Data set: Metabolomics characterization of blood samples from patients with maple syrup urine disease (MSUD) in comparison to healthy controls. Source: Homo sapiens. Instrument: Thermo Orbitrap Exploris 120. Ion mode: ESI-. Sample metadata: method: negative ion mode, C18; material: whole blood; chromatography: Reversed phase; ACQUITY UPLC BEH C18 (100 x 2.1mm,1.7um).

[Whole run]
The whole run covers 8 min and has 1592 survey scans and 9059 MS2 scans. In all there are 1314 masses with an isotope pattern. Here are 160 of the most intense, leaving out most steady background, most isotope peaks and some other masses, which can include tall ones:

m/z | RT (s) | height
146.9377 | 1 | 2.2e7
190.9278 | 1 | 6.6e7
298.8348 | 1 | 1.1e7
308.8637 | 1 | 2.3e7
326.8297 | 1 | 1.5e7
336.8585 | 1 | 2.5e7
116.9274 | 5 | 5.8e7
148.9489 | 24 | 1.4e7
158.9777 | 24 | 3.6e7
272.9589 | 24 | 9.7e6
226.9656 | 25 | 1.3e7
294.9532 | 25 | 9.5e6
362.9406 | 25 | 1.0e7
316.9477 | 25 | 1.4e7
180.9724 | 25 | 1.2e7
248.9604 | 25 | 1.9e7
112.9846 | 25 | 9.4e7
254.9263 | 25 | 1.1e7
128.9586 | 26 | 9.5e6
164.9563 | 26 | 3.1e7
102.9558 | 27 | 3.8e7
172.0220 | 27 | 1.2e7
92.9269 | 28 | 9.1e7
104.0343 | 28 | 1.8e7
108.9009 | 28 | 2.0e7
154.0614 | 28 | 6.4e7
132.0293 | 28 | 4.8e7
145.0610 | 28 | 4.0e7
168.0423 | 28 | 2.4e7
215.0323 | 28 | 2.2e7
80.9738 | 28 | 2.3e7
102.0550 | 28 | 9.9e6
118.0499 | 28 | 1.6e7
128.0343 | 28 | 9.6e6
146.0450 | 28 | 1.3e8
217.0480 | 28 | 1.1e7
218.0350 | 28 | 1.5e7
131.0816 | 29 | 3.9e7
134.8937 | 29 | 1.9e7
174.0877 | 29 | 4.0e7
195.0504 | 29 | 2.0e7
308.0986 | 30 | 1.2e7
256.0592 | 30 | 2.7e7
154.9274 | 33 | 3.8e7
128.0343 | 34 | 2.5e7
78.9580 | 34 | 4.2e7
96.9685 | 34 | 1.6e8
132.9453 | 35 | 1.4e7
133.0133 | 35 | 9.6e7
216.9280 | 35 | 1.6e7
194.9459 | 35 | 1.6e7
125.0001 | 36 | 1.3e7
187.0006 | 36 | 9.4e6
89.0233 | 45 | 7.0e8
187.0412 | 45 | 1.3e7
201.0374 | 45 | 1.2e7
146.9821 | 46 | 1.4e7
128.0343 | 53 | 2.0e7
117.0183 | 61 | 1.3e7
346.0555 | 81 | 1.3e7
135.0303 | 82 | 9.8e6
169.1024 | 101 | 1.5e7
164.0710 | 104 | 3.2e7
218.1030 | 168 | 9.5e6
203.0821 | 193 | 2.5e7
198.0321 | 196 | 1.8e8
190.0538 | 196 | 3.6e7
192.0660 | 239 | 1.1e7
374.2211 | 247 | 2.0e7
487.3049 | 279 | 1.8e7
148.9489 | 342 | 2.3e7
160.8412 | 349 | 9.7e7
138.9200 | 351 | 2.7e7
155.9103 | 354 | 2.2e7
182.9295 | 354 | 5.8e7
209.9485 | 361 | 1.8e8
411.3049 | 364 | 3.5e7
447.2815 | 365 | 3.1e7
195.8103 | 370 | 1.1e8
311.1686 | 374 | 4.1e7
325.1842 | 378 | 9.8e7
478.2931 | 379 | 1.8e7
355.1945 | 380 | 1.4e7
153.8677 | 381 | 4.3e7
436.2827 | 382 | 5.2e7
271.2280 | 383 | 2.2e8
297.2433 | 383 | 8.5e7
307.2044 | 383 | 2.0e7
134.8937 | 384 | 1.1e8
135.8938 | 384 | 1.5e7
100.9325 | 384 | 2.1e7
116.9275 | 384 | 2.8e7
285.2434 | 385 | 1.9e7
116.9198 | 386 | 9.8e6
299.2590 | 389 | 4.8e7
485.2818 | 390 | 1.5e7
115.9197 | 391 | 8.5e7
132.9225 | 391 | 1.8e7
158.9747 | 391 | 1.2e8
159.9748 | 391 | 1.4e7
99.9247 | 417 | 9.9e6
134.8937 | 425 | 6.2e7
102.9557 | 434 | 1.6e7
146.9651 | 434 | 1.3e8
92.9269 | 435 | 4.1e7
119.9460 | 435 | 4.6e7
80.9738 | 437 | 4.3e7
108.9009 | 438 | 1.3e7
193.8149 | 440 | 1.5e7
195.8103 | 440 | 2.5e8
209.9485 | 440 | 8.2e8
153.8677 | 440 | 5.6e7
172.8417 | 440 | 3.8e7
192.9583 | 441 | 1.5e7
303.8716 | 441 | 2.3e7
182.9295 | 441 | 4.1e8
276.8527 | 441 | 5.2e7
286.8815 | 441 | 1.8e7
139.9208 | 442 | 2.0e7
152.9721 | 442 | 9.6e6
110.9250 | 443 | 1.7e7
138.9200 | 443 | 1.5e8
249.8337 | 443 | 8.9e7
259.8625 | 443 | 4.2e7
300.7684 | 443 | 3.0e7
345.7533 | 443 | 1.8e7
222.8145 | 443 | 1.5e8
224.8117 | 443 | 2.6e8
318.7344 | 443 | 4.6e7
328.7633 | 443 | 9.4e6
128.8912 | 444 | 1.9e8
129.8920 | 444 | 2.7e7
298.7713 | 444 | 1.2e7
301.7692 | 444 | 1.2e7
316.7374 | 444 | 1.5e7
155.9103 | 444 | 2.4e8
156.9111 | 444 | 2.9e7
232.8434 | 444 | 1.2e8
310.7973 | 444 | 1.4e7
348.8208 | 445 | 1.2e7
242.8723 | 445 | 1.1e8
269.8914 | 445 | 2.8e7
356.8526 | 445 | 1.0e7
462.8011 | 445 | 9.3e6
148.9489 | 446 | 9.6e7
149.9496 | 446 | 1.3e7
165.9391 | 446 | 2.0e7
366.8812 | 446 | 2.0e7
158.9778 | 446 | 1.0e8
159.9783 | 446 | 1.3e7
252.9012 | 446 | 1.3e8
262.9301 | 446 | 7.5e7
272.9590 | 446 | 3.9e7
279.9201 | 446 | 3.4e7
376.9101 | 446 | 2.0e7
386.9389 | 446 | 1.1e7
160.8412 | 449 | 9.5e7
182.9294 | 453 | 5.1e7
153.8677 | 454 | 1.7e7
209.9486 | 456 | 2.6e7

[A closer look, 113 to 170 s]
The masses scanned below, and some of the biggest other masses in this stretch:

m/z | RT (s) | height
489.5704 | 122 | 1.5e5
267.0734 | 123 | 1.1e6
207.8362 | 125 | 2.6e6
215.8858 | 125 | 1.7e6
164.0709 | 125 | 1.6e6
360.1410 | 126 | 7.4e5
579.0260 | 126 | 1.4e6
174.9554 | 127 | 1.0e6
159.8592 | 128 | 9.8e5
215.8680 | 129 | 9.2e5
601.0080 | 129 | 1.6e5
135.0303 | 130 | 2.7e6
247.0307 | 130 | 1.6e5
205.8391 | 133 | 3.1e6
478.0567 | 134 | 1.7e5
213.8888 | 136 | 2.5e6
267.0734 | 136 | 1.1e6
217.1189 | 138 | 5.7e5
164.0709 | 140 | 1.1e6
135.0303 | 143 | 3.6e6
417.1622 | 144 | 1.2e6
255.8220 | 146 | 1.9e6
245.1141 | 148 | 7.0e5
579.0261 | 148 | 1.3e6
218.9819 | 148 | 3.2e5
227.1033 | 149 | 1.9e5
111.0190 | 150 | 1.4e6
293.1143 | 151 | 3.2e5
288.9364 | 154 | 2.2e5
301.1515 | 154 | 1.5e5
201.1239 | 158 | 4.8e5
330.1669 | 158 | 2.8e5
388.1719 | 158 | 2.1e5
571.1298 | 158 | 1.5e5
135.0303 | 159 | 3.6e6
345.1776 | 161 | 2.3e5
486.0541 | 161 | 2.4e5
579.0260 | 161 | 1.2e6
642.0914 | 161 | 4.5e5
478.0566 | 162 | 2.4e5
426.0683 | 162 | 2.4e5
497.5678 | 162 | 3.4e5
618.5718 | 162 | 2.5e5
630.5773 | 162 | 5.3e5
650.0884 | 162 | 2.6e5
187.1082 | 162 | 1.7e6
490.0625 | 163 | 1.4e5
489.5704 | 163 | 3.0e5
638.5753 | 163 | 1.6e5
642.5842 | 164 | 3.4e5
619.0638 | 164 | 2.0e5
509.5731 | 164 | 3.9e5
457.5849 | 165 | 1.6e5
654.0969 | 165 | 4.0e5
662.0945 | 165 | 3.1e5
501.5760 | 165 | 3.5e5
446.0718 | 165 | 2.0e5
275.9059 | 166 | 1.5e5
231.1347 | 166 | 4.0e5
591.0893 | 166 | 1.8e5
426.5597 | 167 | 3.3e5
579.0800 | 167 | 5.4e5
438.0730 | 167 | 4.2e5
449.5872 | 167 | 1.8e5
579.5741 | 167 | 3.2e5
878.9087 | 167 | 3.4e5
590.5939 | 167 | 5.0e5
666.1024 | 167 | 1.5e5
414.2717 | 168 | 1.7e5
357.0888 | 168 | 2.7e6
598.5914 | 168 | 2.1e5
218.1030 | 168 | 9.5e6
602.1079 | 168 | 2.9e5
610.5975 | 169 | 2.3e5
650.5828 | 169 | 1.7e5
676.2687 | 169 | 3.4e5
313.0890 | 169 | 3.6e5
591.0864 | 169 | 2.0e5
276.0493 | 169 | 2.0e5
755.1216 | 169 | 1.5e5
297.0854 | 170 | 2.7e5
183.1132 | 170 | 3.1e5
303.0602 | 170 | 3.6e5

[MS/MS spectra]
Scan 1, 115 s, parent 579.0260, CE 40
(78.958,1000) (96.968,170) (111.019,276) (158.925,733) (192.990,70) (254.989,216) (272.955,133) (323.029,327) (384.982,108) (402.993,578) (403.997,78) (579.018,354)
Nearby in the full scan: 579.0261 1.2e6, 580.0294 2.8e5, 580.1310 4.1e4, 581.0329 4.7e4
[M-H]- of Uridine 5'-diphosphoglucuronic acid (C15H22N2O18P2); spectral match. O=C(O)C1OC(OP(=O)(O)OP(=O)(O)OCC2OC(n3ccc(=O)[nH]c3=O)C(O)C2O)C(O)C(O)C1O Stereochemistry is not determined. Class: Nucleosides, nucleotides, and analogues > Pyrimidine nucleotides.
Assigned peaks:
- 579.018 precursor
- 402.993 C9H13N2O12P2-
- 272.955 C5H7O9P2-
- 192.990 C5H6O6P-
- 111.019 C4H3N2O2-
- 96.968 H2O4P-
- 78.958 O3P-

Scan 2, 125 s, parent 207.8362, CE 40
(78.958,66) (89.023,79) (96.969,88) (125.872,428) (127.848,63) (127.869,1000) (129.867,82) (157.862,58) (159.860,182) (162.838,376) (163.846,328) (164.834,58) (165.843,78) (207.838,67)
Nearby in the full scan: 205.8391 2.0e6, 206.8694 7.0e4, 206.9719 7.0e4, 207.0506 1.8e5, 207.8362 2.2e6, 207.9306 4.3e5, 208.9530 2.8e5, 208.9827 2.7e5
Likely inorganic or metal-containing ion. (p = 0.80)

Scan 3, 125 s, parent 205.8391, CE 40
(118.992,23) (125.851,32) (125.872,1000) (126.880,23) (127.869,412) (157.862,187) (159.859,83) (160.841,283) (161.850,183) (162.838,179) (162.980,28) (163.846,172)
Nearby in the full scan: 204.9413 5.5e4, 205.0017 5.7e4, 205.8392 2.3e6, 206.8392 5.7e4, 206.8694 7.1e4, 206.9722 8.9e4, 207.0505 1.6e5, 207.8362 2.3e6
Likely inorganic or metal-containing ion. (p = 0.80)

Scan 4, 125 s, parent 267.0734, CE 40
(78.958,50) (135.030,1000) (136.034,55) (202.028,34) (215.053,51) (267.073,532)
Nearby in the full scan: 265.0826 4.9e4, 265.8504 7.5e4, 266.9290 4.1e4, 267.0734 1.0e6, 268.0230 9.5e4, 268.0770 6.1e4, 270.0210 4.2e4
C10H11N4O5-; most likely C10H12N4O5 as [M-H]-. No structure assigned. (p = 0.78).
Assigned peaks:
- 267.073 precursor
- 135.030 C5H3N4O-
Structure candidates for C10H12N4O5 [M-H]-, most likely first:
- Inosine, O=c1nc[nH]c2c1ncn2C1OC(CO)C(O)C1O 0.34
- Allopurinol riboside, OCC1OC(n2ncc3c(O)ncnc32)C(O)C1O 0.10
- not listed 0.56

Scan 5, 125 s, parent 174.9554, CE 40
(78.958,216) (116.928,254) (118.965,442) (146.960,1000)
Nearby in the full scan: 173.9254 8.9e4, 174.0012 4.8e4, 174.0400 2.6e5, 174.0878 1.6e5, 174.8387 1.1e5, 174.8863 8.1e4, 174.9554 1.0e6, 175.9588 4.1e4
Likely calcium adduct ion: CaC3H3O6-. (p = 0.89)

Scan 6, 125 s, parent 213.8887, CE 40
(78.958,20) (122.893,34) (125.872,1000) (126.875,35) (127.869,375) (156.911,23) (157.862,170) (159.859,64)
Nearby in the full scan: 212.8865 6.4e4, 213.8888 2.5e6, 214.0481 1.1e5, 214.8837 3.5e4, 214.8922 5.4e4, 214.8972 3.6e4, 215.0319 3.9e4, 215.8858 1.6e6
Likely inorganic or metal-containing ion. (p = 0.80)

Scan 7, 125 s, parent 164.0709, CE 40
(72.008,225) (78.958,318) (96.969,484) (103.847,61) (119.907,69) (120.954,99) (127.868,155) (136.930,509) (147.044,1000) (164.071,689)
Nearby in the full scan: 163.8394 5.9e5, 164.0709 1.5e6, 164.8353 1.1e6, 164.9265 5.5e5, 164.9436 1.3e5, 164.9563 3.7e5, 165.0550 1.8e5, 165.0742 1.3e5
Composition C9H10NO2-; not identified further. A better scan would help confirm this. The spectrum may be mixed.

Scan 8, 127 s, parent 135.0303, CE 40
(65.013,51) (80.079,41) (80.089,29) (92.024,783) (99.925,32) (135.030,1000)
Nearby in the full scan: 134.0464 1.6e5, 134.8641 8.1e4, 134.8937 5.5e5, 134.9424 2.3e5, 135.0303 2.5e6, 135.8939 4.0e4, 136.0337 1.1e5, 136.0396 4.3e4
Composition C5H3N4O-; not identified further. (p = 0.92).
Assigned peaks:
- 135.030 precursor
- 92.024 C4H2N3- (loss of HNCO)
- 65.013 C3HN2- (loss of C2H2N2O)

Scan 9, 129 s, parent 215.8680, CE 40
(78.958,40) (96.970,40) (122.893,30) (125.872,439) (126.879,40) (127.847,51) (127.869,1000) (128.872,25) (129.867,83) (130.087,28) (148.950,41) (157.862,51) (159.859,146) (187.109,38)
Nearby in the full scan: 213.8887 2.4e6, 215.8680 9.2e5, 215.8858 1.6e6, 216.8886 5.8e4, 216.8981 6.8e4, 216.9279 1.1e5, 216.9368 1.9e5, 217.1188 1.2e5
Likely inorganic or metal-containing ion. (p = 0.80) The spectrum may be mixed.

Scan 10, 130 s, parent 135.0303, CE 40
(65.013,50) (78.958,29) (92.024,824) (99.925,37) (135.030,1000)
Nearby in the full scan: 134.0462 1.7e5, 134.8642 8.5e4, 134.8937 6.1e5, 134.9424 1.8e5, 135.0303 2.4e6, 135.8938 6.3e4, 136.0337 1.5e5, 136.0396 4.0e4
Composition C5H3N4O-; not identified further. (p = 0.92).
Assigned peaks:
- 135.030 precursor
- 92.024 C4H2N3- (loss of HNCO)
- 65.013 C3HN2- (loss of C2H2N2O)

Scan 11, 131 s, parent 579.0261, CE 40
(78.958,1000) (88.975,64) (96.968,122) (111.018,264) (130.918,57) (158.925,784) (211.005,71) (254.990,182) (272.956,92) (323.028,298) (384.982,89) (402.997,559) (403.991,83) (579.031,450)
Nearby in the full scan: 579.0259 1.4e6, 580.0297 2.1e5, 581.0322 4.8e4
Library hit: Uridine 5'-diphosphoglucuronic acid; C15H22N2O18P2; [M-H]-; O=C(O)C1OC(OP(=O)(O)OP(=O)(O)OCC2OC(n3ccc(=O)[nH]c3=O)C(O)C2O)C(O)C(O)C1O. A positional isomer or stereoisomer could give the same spectrum. (Pyrimidine nucleotides).
Assigned peaks:
- 323.028 C7H17O10P2-
- 254.990 C6H8O9P-
- 111.018 C4H3N2O2-
- 78.958 O3P-

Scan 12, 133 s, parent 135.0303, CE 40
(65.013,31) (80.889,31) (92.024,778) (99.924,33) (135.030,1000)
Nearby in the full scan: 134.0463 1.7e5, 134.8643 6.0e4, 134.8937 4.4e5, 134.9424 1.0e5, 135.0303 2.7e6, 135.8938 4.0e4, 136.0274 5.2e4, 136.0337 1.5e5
Composition C5H3N4O-; not identified further. (p = 0.92).
Assigned peaks:
- 135.030 precursor
- 92.024 C4H2N3- (loss of HNCO)
- 65.013 C3HN2- (loss of C2H2N2O)

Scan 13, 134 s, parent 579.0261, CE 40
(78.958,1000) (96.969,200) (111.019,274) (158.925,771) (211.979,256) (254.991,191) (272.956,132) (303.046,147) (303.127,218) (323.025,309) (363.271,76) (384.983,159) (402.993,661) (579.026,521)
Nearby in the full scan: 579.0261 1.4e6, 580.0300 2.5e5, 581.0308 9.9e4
Putatively Uridine 5'-diphosphoglucuronic acid (C15H22N2O18P2, [M-H]-): O=C(O)C1OC(OP(=O)(O)OP(=O)(O)OCC2OC(n3ccc(=O)[nH]c3=O)C(O)C2O)C(O)C(O)C1O A positional isomer or stereoisomer could give the same spectrum.
Assigned peaks:
- 579.026 precursor
- 402.993 C9H13N2O12P2-
- 323.025 C9H12N2O9P-
- 111.019 C4H3N2O2-
- 96.969 H2O4P-
- 78.958 O3P-

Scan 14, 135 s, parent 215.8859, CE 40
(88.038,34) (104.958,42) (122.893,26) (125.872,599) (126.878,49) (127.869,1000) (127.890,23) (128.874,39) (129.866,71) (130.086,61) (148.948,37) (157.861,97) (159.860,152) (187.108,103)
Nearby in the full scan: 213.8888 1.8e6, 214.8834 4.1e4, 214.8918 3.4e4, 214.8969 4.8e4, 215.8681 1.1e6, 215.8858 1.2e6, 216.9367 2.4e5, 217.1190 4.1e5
Likely inorganic or metal-containing ion. (p = 0.80)

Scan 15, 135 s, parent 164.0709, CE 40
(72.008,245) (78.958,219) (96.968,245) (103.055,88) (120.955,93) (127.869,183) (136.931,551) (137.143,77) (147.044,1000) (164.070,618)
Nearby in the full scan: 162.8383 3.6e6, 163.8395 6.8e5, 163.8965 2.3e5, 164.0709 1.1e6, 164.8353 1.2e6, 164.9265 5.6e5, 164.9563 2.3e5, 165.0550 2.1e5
Best structure, with high confidence: Phenylalanine, NC(Cc1ccccc1)C(=O)O (C9H11NO2, [M-H]-). (p = 0.99). Class: Carboxylic acids and derivatives.
Assigned peaks:
- 164.070 precursor
- 147.044 C9H7O2- (loss of NH3)
- 103.055 C8H7- (loss of CH3NO2)
- 72.008 C2H2NO2- (loss of C7H8)
Structure candidates for C9H11NO2 [M-H]-, most likely first:
- Phenylalanine, NC(Cc1ccccc1)C(=O)O 0.99
- not listed 0.01

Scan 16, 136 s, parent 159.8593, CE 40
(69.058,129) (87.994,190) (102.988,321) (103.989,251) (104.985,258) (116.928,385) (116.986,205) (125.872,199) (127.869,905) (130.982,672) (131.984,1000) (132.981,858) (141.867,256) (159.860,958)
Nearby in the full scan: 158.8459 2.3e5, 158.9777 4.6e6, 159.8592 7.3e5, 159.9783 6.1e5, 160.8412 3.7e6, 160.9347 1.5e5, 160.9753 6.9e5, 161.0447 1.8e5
Likely inorganic or metal-containing ion. (p = 0.80) The spectrum may be mixed.

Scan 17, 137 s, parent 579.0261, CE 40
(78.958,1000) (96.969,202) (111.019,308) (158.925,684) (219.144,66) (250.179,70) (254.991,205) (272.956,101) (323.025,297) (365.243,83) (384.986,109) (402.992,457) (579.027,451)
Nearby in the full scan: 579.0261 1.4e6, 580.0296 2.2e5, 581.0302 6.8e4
Uridine 5'-diphosphoglucuronic acid, C15H22N2O18P2, [M-H]-, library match (level 2). SMILES O=C(O)C1OC(OP(=O)(O)OP(=O)(O)OCC2OC(n3ccc(=O)[nH]c3=O)C(O)C2O)C(O)C(O)C1O A positional isomer or stereoisomer could give the same spectrum.
Assigned peaks:
- 579.027 precursor
- 402.992 C9H13N2O12P2-
- 323.025 C9H12N2O9P-
- 111.019 C4H3N2O2-
- 96.969 H2O4P-
- 78.958 O3P-

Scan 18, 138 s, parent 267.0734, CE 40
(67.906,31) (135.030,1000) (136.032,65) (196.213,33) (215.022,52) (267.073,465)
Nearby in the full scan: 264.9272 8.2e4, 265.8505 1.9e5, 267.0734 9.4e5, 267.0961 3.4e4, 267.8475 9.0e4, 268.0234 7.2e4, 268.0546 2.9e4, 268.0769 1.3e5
C10H11N4O5-; most likely C10H12N4O5 as [M-H]-. No structure assigned. (p = 0.91).
Assigned peaks:
- 267.073 precursor
- 135.030 C5H3N4O-
Structure candidates for C10H12N4O5 [M-H]-, most likely first:
- Inosine, O=c1nc[nH]c2c1ncn2C1OC(CO)C(O)C1O 0.38
- Allopurinol riboside, OCC1OC(n2ncc3c(O)ncnc32)C(O)C1O 0.15
- not listed 0.47

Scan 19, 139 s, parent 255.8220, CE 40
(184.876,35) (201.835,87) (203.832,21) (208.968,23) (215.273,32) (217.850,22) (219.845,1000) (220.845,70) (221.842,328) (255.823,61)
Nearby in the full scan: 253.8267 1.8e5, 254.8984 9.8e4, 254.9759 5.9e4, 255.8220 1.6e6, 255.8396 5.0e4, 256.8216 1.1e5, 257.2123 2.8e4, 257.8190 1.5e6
Likely inorganic or metal-containing ion. (p = 0.80)

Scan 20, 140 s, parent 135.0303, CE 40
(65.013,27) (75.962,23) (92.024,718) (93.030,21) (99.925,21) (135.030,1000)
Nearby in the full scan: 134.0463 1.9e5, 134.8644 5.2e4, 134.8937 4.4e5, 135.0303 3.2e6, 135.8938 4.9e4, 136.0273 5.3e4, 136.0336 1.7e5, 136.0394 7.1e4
Composition C5H3N4O-; not identified further. (p = 0.92).
Assigned peaks:
- 135.030 precursor
- 92.024 C4H2N3- (loss of HNCO)

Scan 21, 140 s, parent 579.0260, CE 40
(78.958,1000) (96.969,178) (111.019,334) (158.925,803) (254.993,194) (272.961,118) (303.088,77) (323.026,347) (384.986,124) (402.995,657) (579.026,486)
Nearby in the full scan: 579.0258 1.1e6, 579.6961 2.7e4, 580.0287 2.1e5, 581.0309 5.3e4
Level 2: Uridine 5'-diphosphoglucuronic acid | C15H22N2O18P2 | [M-H]- | O=C(O)C1OC(OP(=O)(O)OP(=O)(O)OCC2OC(n3ccc(=O)[nH]c3=O)C(O)C2O)C(O)C(O)C1O A positional isomer or stereoisomer could give the same spectrum. (Nucleosides, nucleotides, and analogues > Pyrimidine nucleotides).
Assigned peaks:
- 579.026 precursor
- 402.995 C14H13O10P2-
- 323.026 C9H12N2O9P-
- 111.019 C4H3N2O2-
- 96.969 H2O4P-
- 78.958 O3P-

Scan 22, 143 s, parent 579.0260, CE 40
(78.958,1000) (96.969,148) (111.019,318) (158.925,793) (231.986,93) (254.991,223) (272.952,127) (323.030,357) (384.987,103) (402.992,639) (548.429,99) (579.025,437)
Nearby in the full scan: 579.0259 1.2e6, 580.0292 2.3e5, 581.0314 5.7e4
[M-H]- of Uridine 5'-diphosphoglucuronic acid (C15H22N2O18P2); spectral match. O=C(O)C1OC(OP(=O)(O)OP(=O)(O)OCC2OC(n3ccc(=O)[nH]c3=O)C(O)C2O)C(O)C(O)C1O Stereochemistry is not determined. Belongs to Nucleosides, nucleotides, and analogues > Pyrimidine nucleotides.
Assigned peaks:
- 579.025 precursor
- 402.992 C9H13N2O12P2-
- 323.030 C14H12O7P-
- 111.019 C4H3N2O2-
- 96.969 H2O4P-
- 78.958 O3P-

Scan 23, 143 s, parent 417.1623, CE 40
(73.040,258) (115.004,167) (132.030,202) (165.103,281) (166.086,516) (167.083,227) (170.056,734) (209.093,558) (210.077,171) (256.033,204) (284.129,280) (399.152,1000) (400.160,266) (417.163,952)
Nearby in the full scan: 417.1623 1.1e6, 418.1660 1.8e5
Formula: undetermined. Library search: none.

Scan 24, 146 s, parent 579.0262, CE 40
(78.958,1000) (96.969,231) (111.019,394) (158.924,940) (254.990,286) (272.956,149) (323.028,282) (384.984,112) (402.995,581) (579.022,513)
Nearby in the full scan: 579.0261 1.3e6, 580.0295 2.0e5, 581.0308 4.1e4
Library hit: Uridine 5'-diphosphoglucuronic acid; C15H22N2O18P2; [M-H]-; O=C(O)C1OC(OP(=O)(O)OP(=O)(O)OCC2OC(n3ccc(=O)[nH]c3=O)C(O)C2O)C(O)C(O)C1O. No standard was run, so an isomer is possible.
Assigned peaks:
- 579.022 precursor
- 402.995 C14H13O10P2-
- 323.028 C7H17O10P2-
- 254.990 C6H8O9P-
- 111.019 C4H3N2O2-
- 96.969 H2O4P-
- 78.958 O3P-

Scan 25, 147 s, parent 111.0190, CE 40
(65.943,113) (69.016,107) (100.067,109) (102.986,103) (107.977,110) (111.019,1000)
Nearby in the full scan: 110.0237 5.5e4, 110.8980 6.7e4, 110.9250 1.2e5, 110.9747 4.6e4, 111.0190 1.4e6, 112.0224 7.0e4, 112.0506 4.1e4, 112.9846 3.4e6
Likely inorganic or metal-containing ion. (p = 0.65)

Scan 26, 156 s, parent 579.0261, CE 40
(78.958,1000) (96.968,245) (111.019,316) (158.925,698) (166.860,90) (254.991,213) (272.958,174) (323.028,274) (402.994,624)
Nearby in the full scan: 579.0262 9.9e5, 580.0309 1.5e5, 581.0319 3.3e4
Putatively Uridine 5'-diphosphoglucuronic acid (C15H22N2O18P2, [M-H]-): O=C(O)C1OC(OP(=O)(O)OP(=O)(O)OCC2OC(n3ccc(=O)[nH]c3=O)C(O)C2O)C(O)C(O)C1O Stereochemistry is not determined.
Assigned peaks:
- 323.028 C7H17O10P2-
- 111.019 C4H3N2O2-
- 96.968 H2O4P-
- 78.958 O3P-

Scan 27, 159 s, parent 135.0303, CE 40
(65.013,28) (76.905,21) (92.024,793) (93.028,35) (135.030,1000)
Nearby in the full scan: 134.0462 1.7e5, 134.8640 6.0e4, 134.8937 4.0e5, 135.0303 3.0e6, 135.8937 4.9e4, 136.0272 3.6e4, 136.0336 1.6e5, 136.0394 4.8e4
Composition C5H3N4O-; not identified further. (p = 1.00). Class: Imidazopyrimidines.
Assigned peaks:
- 135.030 precursor
- 92.024 C4H2N3- (loss of HNCO)

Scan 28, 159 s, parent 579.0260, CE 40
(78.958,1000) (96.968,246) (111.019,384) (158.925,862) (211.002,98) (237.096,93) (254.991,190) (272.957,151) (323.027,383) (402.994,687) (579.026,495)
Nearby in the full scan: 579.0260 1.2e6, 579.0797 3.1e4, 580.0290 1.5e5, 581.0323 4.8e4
Putatively Uridine 5'-diphosphoglucuronic acid (C15H22N2O18P2, [M-H]-): O=C(O)C1OC(OP(=O)(O)OP(=O)(O)OCC2OC(n3ccc(=O)[nH]c3=O)C(O)C2O)C(O)C(O)C1O A positional isomer or stereoisomer could give the same spectrum.
Assigned peaks:
- 579.026 precursor
- 111.019 C4H3N2O2-
- 96.968 H2O4P-
- 78.958 O3P-

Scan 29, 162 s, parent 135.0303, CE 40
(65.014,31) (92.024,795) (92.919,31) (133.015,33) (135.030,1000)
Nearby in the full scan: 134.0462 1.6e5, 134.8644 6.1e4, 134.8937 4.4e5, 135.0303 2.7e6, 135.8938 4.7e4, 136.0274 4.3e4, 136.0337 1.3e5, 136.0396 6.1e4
Composition C5H3N4O-; not identified further. (p = 1.00).
Assigned peaks:
- 135.030 precursor
- 92.024 C4H2N3- (loss of HNCO)

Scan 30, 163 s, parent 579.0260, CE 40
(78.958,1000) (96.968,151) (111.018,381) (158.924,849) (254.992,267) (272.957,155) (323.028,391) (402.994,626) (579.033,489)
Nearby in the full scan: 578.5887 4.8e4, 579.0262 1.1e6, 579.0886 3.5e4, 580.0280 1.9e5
Putatively Uridine 5'-diphosphoglucuronic acid (C15H22N2O18P2, [M-H]-): O=C(O)C1OC(OP(=O)(O)OP(=O)(O)OCC2OC(n3ccc(=O)[nH]c3=O)C(O)C2O)C(O)C(O)C1O A positional isomer or stereoisomer could give the same spectrum. Compound class: Nucleosides, nucleotides, and analogues > Pyrimidine nucleotides.
Assigned peaks:
- 402.994 C14H13O10P2-
- 323.028 C7H17O10P2-
- 111.018 C4H3N2O2-
- 96.968 H2O4P-
- 78.958 O3P-

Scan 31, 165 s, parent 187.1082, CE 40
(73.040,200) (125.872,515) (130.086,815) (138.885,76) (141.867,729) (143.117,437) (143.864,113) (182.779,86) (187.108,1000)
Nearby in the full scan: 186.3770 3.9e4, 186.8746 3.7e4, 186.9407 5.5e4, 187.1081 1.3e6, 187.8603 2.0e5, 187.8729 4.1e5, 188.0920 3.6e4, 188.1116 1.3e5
C8H15N2O3-; most likely C8H16N2O3 as [M-H]-. No structure assigned. (p = 0.98). Class: Carboxylic acids and derivatives.
Assigned peaks:
- 187.108 precursor
- 143.117 C7H15N2O- (loss of CO2)
- 130.086 C6H12NO2- (loss of C2H3NO)
- 73.040 C2H5N2O-
Structure candidates for C8H16N2O3 [M-H]-, most likely first:
- Gly-Leu, CC(C)CC(NC(=O)CN)C(=O)O 0.38
- Gly-Ile, CCC(C)C(NC(=O)CN)C(=O)O 0.04
- not listed 0.58

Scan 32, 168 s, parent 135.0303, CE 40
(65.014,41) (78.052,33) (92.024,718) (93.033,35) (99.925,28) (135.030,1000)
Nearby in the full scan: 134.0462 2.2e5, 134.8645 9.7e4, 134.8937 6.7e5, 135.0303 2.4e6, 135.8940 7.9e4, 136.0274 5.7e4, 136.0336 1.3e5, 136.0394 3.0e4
Composition C5H3N4O-; not identified further. (p = 1.00).
Assigned peaks:
- 135.030 precursor
- 92.024 C4H2N3- (loss of HNCO)
- 65.014 C3HN2- (loss of C2H2N2O)

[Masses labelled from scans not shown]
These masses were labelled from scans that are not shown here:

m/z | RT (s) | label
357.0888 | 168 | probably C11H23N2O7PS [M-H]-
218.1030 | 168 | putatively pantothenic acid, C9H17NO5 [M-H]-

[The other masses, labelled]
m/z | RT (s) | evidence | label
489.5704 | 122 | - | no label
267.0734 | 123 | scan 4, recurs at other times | probably C10H12N4O5 [M-H]- (perhaps background, or a peak's tail)
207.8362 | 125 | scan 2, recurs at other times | probably an inorganic or metal-containing ion (perhaps background, or a peak's tail)
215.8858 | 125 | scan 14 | probably an inorganic or metal-containing ion
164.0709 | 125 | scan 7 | probably C9H10NO2- (the spectrum may be mixed)
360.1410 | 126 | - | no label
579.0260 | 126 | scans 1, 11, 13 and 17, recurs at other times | putatively Uridine 5'-diphosphoglucuronic acid or an isomer, C15H22N2O18P2 [M-H]- (perhaps background, or a peak's tail)
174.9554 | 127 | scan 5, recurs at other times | probably a calcium adduct ion (perhaps background, or a peak's tail)
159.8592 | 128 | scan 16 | probably an inorganic or metal-containing ion
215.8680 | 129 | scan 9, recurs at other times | probably an inorganic or metal-containing ion (perhaps background, or a peak's tail)
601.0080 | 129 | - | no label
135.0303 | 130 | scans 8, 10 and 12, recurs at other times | C5H3N4O- (perhaps background, or a peak's tail)
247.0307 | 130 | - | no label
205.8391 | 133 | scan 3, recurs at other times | probably an inorganic or metal-containing ion (perhaps background, or a peak's tail)
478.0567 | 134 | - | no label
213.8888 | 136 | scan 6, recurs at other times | probably an inorganic or metal-containing ion (perhaps background, or a peak's tail)
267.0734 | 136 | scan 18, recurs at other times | probably C10H12N4O5 [M-H]- (perhaps background, or a peak's tail)
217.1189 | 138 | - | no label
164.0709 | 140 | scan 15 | Phenylalanine, C9H11NO2 [M-H]-
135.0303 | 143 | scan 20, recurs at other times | C5H3N4O- (perhaps background, or a peak's tail)
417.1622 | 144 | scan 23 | no label
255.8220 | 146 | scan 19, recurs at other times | probably an inorganic or metal-containing ion (perhaps background, or a peak's tail)
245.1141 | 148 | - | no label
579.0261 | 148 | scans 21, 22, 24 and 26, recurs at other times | putatively Uridine 5'-diphosphoglucuronic acid or an isomer, C15H22N2O18P2 [M-H]- (perhaps background, or a peak's tail)
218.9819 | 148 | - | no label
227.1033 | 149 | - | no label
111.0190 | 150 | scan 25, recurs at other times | probably an inorganic or metal-containing ion (perhaps background, or a peak's tail)
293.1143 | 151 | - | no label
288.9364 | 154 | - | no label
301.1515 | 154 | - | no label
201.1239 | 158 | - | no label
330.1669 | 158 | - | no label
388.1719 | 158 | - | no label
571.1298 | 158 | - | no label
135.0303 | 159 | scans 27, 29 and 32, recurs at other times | C5H3N4O- (perhaps background, or a peak's tail)
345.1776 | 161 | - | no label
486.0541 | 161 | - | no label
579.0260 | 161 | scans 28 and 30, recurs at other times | putatively Uridine 5'-diphosphoglucuronic acid or an isomer, C15H22N2O18P2 [M-H]- (perhaps background, or a peak's tail)
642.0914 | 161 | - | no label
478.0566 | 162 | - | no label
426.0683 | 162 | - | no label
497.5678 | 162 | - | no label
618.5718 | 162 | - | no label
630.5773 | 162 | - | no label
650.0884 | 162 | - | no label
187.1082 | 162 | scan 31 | probably C8H16N2O3 [M-H]-
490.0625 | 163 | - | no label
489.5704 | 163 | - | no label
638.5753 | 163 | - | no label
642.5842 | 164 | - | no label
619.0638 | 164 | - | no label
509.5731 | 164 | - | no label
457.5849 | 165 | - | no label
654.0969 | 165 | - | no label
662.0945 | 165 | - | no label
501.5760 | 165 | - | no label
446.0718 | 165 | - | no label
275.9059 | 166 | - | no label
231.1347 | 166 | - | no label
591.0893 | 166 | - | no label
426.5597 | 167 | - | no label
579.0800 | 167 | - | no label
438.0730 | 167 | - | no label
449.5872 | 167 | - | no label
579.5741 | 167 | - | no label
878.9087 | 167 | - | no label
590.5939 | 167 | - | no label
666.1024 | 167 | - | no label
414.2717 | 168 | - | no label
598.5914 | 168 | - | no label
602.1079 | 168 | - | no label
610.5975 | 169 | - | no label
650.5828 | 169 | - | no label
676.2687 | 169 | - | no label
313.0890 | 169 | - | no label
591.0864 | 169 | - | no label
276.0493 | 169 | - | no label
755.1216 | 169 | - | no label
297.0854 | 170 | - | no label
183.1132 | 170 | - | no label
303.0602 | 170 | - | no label